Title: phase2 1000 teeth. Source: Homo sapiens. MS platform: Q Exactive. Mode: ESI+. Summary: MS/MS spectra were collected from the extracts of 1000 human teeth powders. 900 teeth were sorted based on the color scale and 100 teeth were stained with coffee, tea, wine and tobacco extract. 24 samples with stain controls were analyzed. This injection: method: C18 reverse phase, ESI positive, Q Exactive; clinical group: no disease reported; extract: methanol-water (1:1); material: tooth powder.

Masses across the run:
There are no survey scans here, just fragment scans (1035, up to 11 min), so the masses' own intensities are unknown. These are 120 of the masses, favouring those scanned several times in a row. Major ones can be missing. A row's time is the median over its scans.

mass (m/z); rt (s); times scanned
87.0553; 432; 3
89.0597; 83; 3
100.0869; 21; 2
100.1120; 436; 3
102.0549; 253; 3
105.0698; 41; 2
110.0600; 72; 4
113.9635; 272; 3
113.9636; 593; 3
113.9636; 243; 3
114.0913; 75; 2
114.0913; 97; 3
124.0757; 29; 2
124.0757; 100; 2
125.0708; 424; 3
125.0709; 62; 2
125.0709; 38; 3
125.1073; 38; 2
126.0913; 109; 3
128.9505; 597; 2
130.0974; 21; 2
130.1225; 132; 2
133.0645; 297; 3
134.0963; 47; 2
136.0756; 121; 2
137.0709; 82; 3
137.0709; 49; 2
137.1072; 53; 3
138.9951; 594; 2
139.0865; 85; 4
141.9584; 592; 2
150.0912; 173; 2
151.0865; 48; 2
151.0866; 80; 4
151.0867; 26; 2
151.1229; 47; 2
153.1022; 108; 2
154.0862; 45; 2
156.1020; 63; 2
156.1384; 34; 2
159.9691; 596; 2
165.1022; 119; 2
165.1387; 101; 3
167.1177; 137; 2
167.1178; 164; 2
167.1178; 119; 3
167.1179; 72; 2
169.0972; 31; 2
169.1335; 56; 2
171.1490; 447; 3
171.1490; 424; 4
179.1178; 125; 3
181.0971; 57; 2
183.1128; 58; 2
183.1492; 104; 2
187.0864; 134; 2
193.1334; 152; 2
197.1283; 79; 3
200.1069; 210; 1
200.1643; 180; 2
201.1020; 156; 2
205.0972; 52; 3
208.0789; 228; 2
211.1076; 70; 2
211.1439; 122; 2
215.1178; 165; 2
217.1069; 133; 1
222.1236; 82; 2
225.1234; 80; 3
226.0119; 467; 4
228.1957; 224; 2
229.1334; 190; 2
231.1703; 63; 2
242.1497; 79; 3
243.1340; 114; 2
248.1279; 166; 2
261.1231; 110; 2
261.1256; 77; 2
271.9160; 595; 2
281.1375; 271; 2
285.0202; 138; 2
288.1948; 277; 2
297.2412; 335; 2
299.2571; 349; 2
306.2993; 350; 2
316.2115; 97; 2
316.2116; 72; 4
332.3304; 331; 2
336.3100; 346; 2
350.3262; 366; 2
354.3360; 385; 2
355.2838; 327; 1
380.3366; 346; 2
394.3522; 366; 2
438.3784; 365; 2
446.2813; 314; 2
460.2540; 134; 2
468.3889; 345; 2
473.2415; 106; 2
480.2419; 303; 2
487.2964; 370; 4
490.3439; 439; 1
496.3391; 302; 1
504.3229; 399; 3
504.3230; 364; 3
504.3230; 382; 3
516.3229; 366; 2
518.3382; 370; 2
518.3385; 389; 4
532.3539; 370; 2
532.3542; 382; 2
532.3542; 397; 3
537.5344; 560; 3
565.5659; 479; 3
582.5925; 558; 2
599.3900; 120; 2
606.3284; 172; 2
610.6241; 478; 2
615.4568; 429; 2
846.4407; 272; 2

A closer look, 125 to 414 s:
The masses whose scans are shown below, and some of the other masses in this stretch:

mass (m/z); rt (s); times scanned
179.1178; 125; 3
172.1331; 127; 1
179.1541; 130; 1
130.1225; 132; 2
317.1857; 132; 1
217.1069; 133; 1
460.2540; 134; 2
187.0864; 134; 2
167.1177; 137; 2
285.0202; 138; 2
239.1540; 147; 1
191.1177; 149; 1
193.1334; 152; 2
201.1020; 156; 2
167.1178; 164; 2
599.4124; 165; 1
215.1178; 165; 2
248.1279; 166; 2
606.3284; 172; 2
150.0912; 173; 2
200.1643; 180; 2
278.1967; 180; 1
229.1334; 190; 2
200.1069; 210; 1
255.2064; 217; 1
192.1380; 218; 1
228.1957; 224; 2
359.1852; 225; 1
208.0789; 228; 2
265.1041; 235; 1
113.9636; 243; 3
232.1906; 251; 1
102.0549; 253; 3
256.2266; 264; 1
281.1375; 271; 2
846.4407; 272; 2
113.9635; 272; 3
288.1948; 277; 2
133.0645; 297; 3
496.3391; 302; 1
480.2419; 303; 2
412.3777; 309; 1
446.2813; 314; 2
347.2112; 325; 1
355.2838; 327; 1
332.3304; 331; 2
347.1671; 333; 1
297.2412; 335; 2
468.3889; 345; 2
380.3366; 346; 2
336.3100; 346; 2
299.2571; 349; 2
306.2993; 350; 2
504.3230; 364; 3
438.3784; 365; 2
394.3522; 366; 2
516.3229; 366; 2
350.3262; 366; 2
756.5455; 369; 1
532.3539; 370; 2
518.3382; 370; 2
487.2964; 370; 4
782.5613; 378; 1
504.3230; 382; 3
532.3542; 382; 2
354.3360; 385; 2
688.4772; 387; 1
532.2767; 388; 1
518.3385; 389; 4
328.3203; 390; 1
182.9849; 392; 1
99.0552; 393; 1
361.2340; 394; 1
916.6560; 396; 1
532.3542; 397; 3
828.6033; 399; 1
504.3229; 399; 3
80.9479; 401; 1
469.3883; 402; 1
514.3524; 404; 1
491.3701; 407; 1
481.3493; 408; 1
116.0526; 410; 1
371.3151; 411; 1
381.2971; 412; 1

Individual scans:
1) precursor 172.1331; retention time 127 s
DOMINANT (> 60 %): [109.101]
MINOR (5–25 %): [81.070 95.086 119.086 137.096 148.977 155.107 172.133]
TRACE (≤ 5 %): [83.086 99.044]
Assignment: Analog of FA 9:2; mass difference +17.0265, +H3N. That gives C9H18NO2+. The formula is firmer than the structure.
Peaks:
- 81.070 C6H9+
- 83.086 C6H11+
- 95.086 C7H11+
- 99.044 C5H7O2+
- 109.101 C8H13+
- 119.086 C9H11+
- 137.096 C9H13O+
- 155.107 C9H15O2+
- 172.133 C9H18NO2+ (precursor)

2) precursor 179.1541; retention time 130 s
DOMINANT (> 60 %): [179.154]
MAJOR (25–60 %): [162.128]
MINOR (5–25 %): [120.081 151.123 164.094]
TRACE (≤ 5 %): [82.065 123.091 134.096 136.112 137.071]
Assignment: Ion C11H19N2+, likely [M+H]+ of C11H18N2; structure open.
Peaks:
- 82.065 C5H8N+
- 120.081 C8H10N+
- 123.091 C7H11N2+
- 134.096 C9H12N+
- 136.112 C9H14N+
- 151.123 C9H15N2+
- 162.128 C11H16N+
- 179.154 C11H19N2+ (precursor)

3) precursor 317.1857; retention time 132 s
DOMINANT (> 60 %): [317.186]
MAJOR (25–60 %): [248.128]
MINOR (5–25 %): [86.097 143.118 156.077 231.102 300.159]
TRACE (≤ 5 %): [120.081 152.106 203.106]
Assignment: Level 4: C18H24N2O3 | [M+H]+.
Peaks:
- 86.097 C5H12N+
- 120.081 C8H10N+
- 143.118 C7H15N2O+
- 203.106 C13H15O2+
- 231.102 C14H15O3+
- 248.128 C14H18NO3+
- 300.159 C18H22NO3+
- 317.186 C18H25N2O3+ (precursor)

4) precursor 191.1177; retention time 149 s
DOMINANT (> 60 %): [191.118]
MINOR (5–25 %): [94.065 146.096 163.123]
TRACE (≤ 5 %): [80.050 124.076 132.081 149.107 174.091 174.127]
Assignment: The ion is C11H15N2O+.
Peaks:
- 80.050 C5H6N+
- 94.065 C6H8N+
- 124.076 C7H10NO+
- 132.081 C9H10N+
- 146.096 C10H12N+
- 149.107 C9H13N2+
- 163.123 C10H15N2+
- 174.091 C11H12NO+
- 191.118 C11H15N2O+ (precursor)

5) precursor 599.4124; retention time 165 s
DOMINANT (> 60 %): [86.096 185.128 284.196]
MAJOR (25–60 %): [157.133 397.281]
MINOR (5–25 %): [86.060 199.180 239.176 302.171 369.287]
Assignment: Ion C29H55N6O7+, likely [M+H]+ of C29H54N6O7; structure open.
Peaks:
- 86.060 C4H8NO+
- 86.096 C5H12N+
- 157.133 C8H17N2O+
- 185.128 C9H17N2O2+
- 199.180 C11H23N2O+
- 239.176 C13H23N2O2+
- 284.196 C14H26N3O3+
- 302.171 C13H24N3O5+
- 369.287 C19H37N4O3+
- 397.281 C20H37N4O4+

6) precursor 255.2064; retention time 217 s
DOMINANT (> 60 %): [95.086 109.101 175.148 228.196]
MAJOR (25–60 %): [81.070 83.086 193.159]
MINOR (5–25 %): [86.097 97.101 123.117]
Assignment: The ion is C14H27N2O2+.
Peaks:
- 81.070 C6H9+
- 83.086 C6H11+
- 86.097 C5H12N+
- 95.086 C7H11+
- 97.101 C7H13+
- 109.101 C8H13+
- 123.117 C9H15+
- 175.148 C13H19+
- 193.159 C13H21O+
- 228.196 C13H26NO2+

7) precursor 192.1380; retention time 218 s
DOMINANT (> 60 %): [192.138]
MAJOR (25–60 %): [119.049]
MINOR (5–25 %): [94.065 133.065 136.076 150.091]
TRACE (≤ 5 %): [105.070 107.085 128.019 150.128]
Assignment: Ion C12H18NO+, likely [M+H]+ of C12H17NO; structure open.
Peaks:
- 94.065 C6H8N+
- 105.070 C8H9+
- 107.085 C8H11+
- 119.049 C8H7O+
- 133.065 C9H9O+
- 136.076 C8H10NO+
- 150.091 C9H12NO+
- 150.128 C10H16N+
- 192.138 C12H18NO+ (precursor)

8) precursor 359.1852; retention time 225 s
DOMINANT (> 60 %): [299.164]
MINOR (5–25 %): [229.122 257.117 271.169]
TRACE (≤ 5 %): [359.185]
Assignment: The ion is C21H27O5+.
Peaks:
- 229.122 C15H17O2+
- 257.117 C16H17O3+
- 271.169 C18H23O2+
- 299.164 C19H23O3+
- 359.185 C21H27O5+ (precursor)

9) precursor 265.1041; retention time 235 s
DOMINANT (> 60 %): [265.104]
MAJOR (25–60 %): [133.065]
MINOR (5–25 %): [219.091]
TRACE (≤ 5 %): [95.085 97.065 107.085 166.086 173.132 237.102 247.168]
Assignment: The ion is C12H18NaO5+. Another ion of the same compound would help confirm this.
Peaks:
- 95.085 C7H11+
- 97.065 C6H9O+
- 107.085 C8H11+
- 133.065 C9H9O+
- 265.104 C12H18NaO5+ (precursor)

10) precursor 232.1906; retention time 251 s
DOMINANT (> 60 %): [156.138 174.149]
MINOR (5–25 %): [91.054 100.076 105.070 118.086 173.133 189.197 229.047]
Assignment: The ion is C12H26NO3+.
Peaks:
- 91.054 C7H7+
- 100.076 C5H10NO+
- 105.070 C8H9+
- 118.086 C5H12NO2+
- 156.138 C9H18NO+
- 174.149 C9H20NO2+

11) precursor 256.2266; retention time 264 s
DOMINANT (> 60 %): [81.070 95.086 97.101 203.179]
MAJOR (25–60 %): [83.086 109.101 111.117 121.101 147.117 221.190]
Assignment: The ion is C15H30NO2+.
Peaks:
- 81.070 C6H9+
- 83.086 C6H11+
- 95.086 C7H11+
- 97.101 C7H13+
- 109.101 C8H13+
- 111.117 C8H15+
- 121.101 C9H13+
- 203.179 C15H23+
- 221.190 C15H25O+

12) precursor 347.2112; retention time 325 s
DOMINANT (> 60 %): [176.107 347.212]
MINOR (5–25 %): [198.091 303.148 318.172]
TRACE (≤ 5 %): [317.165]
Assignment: Ion C23H27N2O+, likely [M+H]+ of C23H26N2O; structure open.
Peaks:
- 176.107 C11H14NO+
- 198.091 C13H12NO+
- 303.148 C20H19N2O+
- 317.165 C21H21N2O+
- 318.172 C21H22N2O+•
- 347.212 C23H27N2O+ (precursor)

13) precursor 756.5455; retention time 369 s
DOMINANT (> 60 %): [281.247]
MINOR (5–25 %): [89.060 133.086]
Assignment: Ion C38H78NO13+, likely [M+NH4]+ of C38H74O13; structure open.
Ranked candidates for C38H74O13 [M+NH4]+:
- CCCCCCC=CCCCCCCCC(=O)OCCOCCOCCOCCOCCOCCOCCOCCOCCOCCOCCO (in silico) (0.10)
- CCCCCCC(O)CC=CCCCCCCCC(=O)OCCOCCOCCOCCOCCOCCOCCOCCOCCOCCO (in silico) (0.03)
- not listed (0.87)
Peaks:
- 89.060 C4H9O2+
- 133.086 C6H13O3+
- 281.247 C18H33O2+

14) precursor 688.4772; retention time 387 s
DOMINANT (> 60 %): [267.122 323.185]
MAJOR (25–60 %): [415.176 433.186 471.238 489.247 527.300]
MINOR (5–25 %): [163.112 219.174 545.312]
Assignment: Ion C40H66NO8+, likely [M+NH4]+ of C40H62O8; structure open. Likely class: Benzene and substituted derivatives.
Peaks:
- 163.112 C11H15O+
- 219.174 C15H23O+
- 267.122 C14H19O5+
- 323.185 C18H27O5+
- 433.186 C23H29O8+
- 489.247 C27H37O8+
- 545.312 C31H45O8+

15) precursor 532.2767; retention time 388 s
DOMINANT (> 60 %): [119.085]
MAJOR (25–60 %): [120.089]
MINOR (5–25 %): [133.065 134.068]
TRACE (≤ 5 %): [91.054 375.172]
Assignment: Low-mass fragments fit 119.085 C9H11+. Candidate ion formulas, none certain: C29H39N3NaO5+, score 0.14.

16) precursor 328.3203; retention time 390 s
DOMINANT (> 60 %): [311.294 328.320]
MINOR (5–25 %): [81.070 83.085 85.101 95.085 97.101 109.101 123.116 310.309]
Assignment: Likely NAE 18:0, CCCCCCCCCCCCCCCCCC(=O)NCCO or a close isomer (C20H41NO2, [M+H]+).
Peaks:
- 81.070 C6H9+
- 83.085 C6H11+
- 85.101 C6H13+
- 95.085 C7H11+
- 97.101 C7H13+
- 109.101 C8H13+
- 123.116 C9H15+
- 310.309 C20H40NO+
- 311.294 C20H39O2+
- 328.320 C20H42NO2+ (precursor)

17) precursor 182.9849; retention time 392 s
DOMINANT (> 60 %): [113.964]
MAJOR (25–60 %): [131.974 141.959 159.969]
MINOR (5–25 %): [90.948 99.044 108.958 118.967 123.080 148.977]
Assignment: Reads as inorganic or metal-containing ion.

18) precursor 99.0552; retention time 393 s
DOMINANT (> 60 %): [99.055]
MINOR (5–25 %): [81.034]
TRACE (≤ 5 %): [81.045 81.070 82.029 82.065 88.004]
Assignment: Ion C4H7N2O+, likely [M+H]+ of C4H6N2O; structure open.

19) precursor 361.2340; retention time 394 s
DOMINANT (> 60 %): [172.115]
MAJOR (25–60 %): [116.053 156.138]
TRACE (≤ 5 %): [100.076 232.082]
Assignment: Best ion formula, uncertain: C18H37N2OS2+.
Ranked candidates for C18H36N2OS2 [M+H]+:
- CCCCN(CCCC)C(=S)OC(=S)N(CCCC)CCCC (in silico) (0.14)
- not listed (0.86)
Peaks:
- 116.053 C5H10NS+
- 156.138 C9H18NO+
- 172.115 C9H18NS+

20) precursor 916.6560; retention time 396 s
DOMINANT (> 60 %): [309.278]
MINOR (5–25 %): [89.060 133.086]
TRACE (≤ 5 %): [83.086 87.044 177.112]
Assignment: Likely CCCCCCCCC=CCCCCCCCC(=O)OCCOCCOCCOCCOCCOCCOCCOCCOCCOCCOCCOCCOCCOCCO or a close isomer (C46H90O16, [M+NH4]+).
Peaks:
- 83.086 C6H11+
- 89.060 C4H9O2+
- 133.086 C6H13O3+
- 177.112 C8H17O4+
- 309.278 C20H37O2+

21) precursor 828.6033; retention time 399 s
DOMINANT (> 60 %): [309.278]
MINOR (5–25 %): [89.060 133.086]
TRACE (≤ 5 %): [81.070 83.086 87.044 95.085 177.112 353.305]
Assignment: Tentatively CCCCCCCCC=CCCCCCCCC(=O)OCCOCCOCCOCCOCCOCCOCCOCCOCCOCCOCCOCCO or a related isomer (C42H82O14, [M+NH4]+).
Peaks:
- 89.060 C4H9O2+
- 133.086 C6H13O3+
- 309.278 C20H37O2+

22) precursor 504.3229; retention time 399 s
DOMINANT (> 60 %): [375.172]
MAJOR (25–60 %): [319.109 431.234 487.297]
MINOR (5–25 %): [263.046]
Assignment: [M+NH4]+ of C29H43O4P; best candidate, uncertain: CC(C)(C)c1cc2c(c(C(C)(C)C)c1)OP(=O)(O)Oc1c(cc(C(C)(C)C)cc1C(C)(C)C)C2.
Ranked candidates for C29H43O4P [M+NH4]+:
- CC(C)(C)c1cc2c(c(C(C)(C)C)c1)OP(=O)(O)Oc1c(cc(C(C)(C)C)cc1C(C)(C)C)C2 (0.63)
- not listed (0.37)
Peaks:
- 263.046 C13H12O4P+
- 319.109 C17H20O4P+
- 375.172 C21H28O4P+
- 431.234 C25H36O4P+
- 487.297 C29H44O4P+

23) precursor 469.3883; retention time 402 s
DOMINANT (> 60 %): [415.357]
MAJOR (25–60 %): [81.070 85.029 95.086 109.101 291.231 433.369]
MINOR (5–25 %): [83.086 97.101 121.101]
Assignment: Best ion formula, uncertain: C28H53O5+.
Peaks:
- 81.070 C6H9+
- 83.086 C6H11+
- 85.029 C4H5O2+
- 95.086 C7H11+
- 97.101 C7H13+
- 109.101 C8H13+
- 121.101 C9H13+
- 415.357 C28H47O2+
- 433.369 C28H49O3+

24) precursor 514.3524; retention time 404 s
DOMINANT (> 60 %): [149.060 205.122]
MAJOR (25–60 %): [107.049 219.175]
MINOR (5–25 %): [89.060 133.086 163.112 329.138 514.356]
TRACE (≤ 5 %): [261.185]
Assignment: Ion C31H48NO5+, likely [M+NH4]+ of C31H44O5; structure open.
Ranked candidates for C31H44O5 [M+NH4]+:
- Cc1cc(CCC(=O)O)cc(C(C)(C)C)c1OC(=O)CCc1cc(C(C)(C)C)c(O)c(C(C)(C)C)c1 (0.15)
- not listed (0.85)
Peaks:
- 107.049 C7H7O+
- 149.060 C9H9O2+
- 163.112 C11H15O+
- 205.122 C13H17O2+
- 219.175 C15H23O+
- 261.185 C17H25O2+
- 329.138 C19H21O5+
- 514.356 C31H48NO5+ (precursor)

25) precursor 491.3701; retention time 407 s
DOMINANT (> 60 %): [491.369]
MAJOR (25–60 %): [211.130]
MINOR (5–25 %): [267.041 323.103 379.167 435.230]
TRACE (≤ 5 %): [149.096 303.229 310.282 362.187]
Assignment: Best ion formula, uncertain: C28H52NaO5+.
Peaks:
- 149.096 C10H13O+
- 211.130 C10H20NaO3+
- 303.229 C18H32NaO2+
- 491.369 C28H52NaO5+ (precursor)

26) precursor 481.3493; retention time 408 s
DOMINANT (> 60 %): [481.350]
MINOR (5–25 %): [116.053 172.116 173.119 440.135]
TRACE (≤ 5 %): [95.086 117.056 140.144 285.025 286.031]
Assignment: Best ion formula, uncertain: C26H50NaO6+. Another ion of the same compound would help confirm this.

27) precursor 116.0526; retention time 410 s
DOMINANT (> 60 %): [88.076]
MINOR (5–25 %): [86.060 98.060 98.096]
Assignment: Best ion formula, uncertain: C5H10NS+.

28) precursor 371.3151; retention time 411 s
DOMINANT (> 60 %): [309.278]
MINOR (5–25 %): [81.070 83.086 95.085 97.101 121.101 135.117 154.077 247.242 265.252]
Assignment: Tentatively 2-(2-hydroxyethoxy)ethyl (Z)-octadec-9-enoate, CCCCCCCCC=CCCCCCCCC(=O)OCCOCCO or a related isomer (C22H42O4, [M+H]+).
Peaks:
- 81.070 C6H9+
- 83.086 C6H11+
- 95.085 C7H11+
- 97.101 C7H13+
- 121.101 C9H13+
- 135.117 C10H15+
- 265.252 C18H33O+
- 309.278 C20H37O2+

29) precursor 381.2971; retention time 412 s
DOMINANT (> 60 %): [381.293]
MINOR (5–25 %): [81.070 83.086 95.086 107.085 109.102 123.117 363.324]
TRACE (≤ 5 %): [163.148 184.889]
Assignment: Low-mass fragments fit 163.148 C12H19+, 123.117 C9H15+, 109.102 C8H13+, 107.085 C8H11+, 95.086 C7H11+, 83.086 C6H11+, 81.070 C6H9+.

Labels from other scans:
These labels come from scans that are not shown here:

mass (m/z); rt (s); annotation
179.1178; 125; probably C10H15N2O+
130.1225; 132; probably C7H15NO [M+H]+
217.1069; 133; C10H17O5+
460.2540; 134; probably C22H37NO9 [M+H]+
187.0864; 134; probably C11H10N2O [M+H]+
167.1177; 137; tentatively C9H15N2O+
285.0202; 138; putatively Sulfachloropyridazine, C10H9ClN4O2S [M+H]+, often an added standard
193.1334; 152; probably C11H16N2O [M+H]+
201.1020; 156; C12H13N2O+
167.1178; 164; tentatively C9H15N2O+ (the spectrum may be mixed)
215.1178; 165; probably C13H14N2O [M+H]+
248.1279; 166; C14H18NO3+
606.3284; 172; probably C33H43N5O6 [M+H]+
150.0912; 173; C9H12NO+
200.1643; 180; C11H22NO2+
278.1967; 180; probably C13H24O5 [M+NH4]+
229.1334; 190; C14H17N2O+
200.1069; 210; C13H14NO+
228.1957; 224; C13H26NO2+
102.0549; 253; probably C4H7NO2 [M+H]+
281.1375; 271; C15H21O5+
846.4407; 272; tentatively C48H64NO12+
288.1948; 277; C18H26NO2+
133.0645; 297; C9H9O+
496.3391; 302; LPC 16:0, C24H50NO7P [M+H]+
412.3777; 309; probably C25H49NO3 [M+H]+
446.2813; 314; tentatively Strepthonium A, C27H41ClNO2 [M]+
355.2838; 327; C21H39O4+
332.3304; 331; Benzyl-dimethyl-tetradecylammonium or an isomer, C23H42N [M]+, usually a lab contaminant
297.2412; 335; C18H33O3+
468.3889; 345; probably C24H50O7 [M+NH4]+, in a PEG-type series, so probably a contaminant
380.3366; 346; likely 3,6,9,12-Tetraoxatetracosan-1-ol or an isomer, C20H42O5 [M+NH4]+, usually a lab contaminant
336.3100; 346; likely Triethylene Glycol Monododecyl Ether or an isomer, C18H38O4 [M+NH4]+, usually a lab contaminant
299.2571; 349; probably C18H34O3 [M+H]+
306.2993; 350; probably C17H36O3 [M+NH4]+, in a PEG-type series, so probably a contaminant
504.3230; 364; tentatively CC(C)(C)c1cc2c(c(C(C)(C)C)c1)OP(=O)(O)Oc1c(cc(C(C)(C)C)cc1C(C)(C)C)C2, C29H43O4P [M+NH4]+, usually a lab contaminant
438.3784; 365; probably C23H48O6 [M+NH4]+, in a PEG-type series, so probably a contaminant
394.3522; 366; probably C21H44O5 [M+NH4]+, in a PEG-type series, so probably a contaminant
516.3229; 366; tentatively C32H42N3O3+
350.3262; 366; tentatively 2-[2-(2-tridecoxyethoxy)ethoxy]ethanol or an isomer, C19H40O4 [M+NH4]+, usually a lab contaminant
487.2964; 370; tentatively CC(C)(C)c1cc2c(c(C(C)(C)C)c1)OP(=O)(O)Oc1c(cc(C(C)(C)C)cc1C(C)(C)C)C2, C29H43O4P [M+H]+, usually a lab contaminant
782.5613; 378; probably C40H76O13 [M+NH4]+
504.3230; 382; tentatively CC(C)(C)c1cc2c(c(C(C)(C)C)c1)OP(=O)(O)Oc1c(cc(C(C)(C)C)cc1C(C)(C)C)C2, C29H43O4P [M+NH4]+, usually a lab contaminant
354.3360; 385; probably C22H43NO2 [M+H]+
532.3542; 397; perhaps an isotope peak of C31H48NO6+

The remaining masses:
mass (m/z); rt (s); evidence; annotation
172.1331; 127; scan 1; C9H18NO2+
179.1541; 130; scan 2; probably C11H18N2 [M+H]+
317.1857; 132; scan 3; probably C18H24N2O3 [M+H]+
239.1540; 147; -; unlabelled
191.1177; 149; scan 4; C11H15N2O+
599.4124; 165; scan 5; probably C29H54N6O7 [M+H]+
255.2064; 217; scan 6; C14H27N2O2+
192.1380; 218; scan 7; probably C12H17NO [M+H]+
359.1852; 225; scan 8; C21H27O5+
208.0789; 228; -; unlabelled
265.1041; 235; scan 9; probably C12H18NaO5+
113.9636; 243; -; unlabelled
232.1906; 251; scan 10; C12H26NO3+
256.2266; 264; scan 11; C15H30NO2+
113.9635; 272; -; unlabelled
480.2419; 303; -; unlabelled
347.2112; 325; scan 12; probably C23H26N2O [M+H]+
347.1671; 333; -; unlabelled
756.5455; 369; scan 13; probably C38H74O13 [M+NH4]+
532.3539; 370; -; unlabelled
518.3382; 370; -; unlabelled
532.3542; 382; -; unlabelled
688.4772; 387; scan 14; probably C40H62O8 [M+NH4]+
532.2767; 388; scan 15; unlabelled
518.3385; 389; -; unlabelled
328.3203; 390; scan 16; likely NAE 18:0 or an isomer, C20H41NO2 [M+H]+
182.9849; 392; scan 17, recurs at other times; probably an inorganic or metal-containing ion (perhaps background, or a peak's tail)
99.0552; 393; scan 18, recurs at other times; probably C4H6N2O [M+H]+ (perhaps background, or a peak's tail)
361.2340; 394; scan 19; tentatively C18H37N2OS2+
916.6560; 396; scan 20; likely CCCCCCCCC=CCCCCCCCC(=O)OCCOCCOCCOCCOCCOCCOCCOCCOCCOCCOCCOCCOCCOCCO or an isomer, C46H90O16 [M+NH4]+, usually a lab contaminant
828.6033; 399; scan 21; tentatively CCCCCCCCC=CCCCCCCCC(=O)OCCOCCOCCOCCOCCOCCOCCOCCOCCOCCOCCOCCO or an isomer, C42H82O14 [M+NH4]+, usually a lab contaminant
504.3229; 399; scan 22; tentatively CC(C)(C)c1cc2c(c(C(C)(C)C)c1)OP(=O)(O)Oc1c(cc(C(C)(C)C)cc1C(C)(C)C)C2, C29H43O4P [M+NH4]+, usually a lab contaminant
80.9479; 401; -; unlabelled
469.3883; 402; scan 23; tentatively C28H53O5+
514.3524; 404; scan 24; probably C31H44O5 [M+NH4]+
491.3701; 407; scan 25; tentatively C28H52NaO5+
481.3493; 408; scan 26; tentatively C26H50NaO6+
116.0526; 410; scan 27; tentatively C5H10NS+
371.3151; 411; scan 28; tentatively 2-(2-hydroxyethoxy)ethyl (Z)-octadec-9-enoate or an isomer, C22H42O4 [M+H]+, usually a lab contaminant
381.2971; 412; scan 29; unlabelled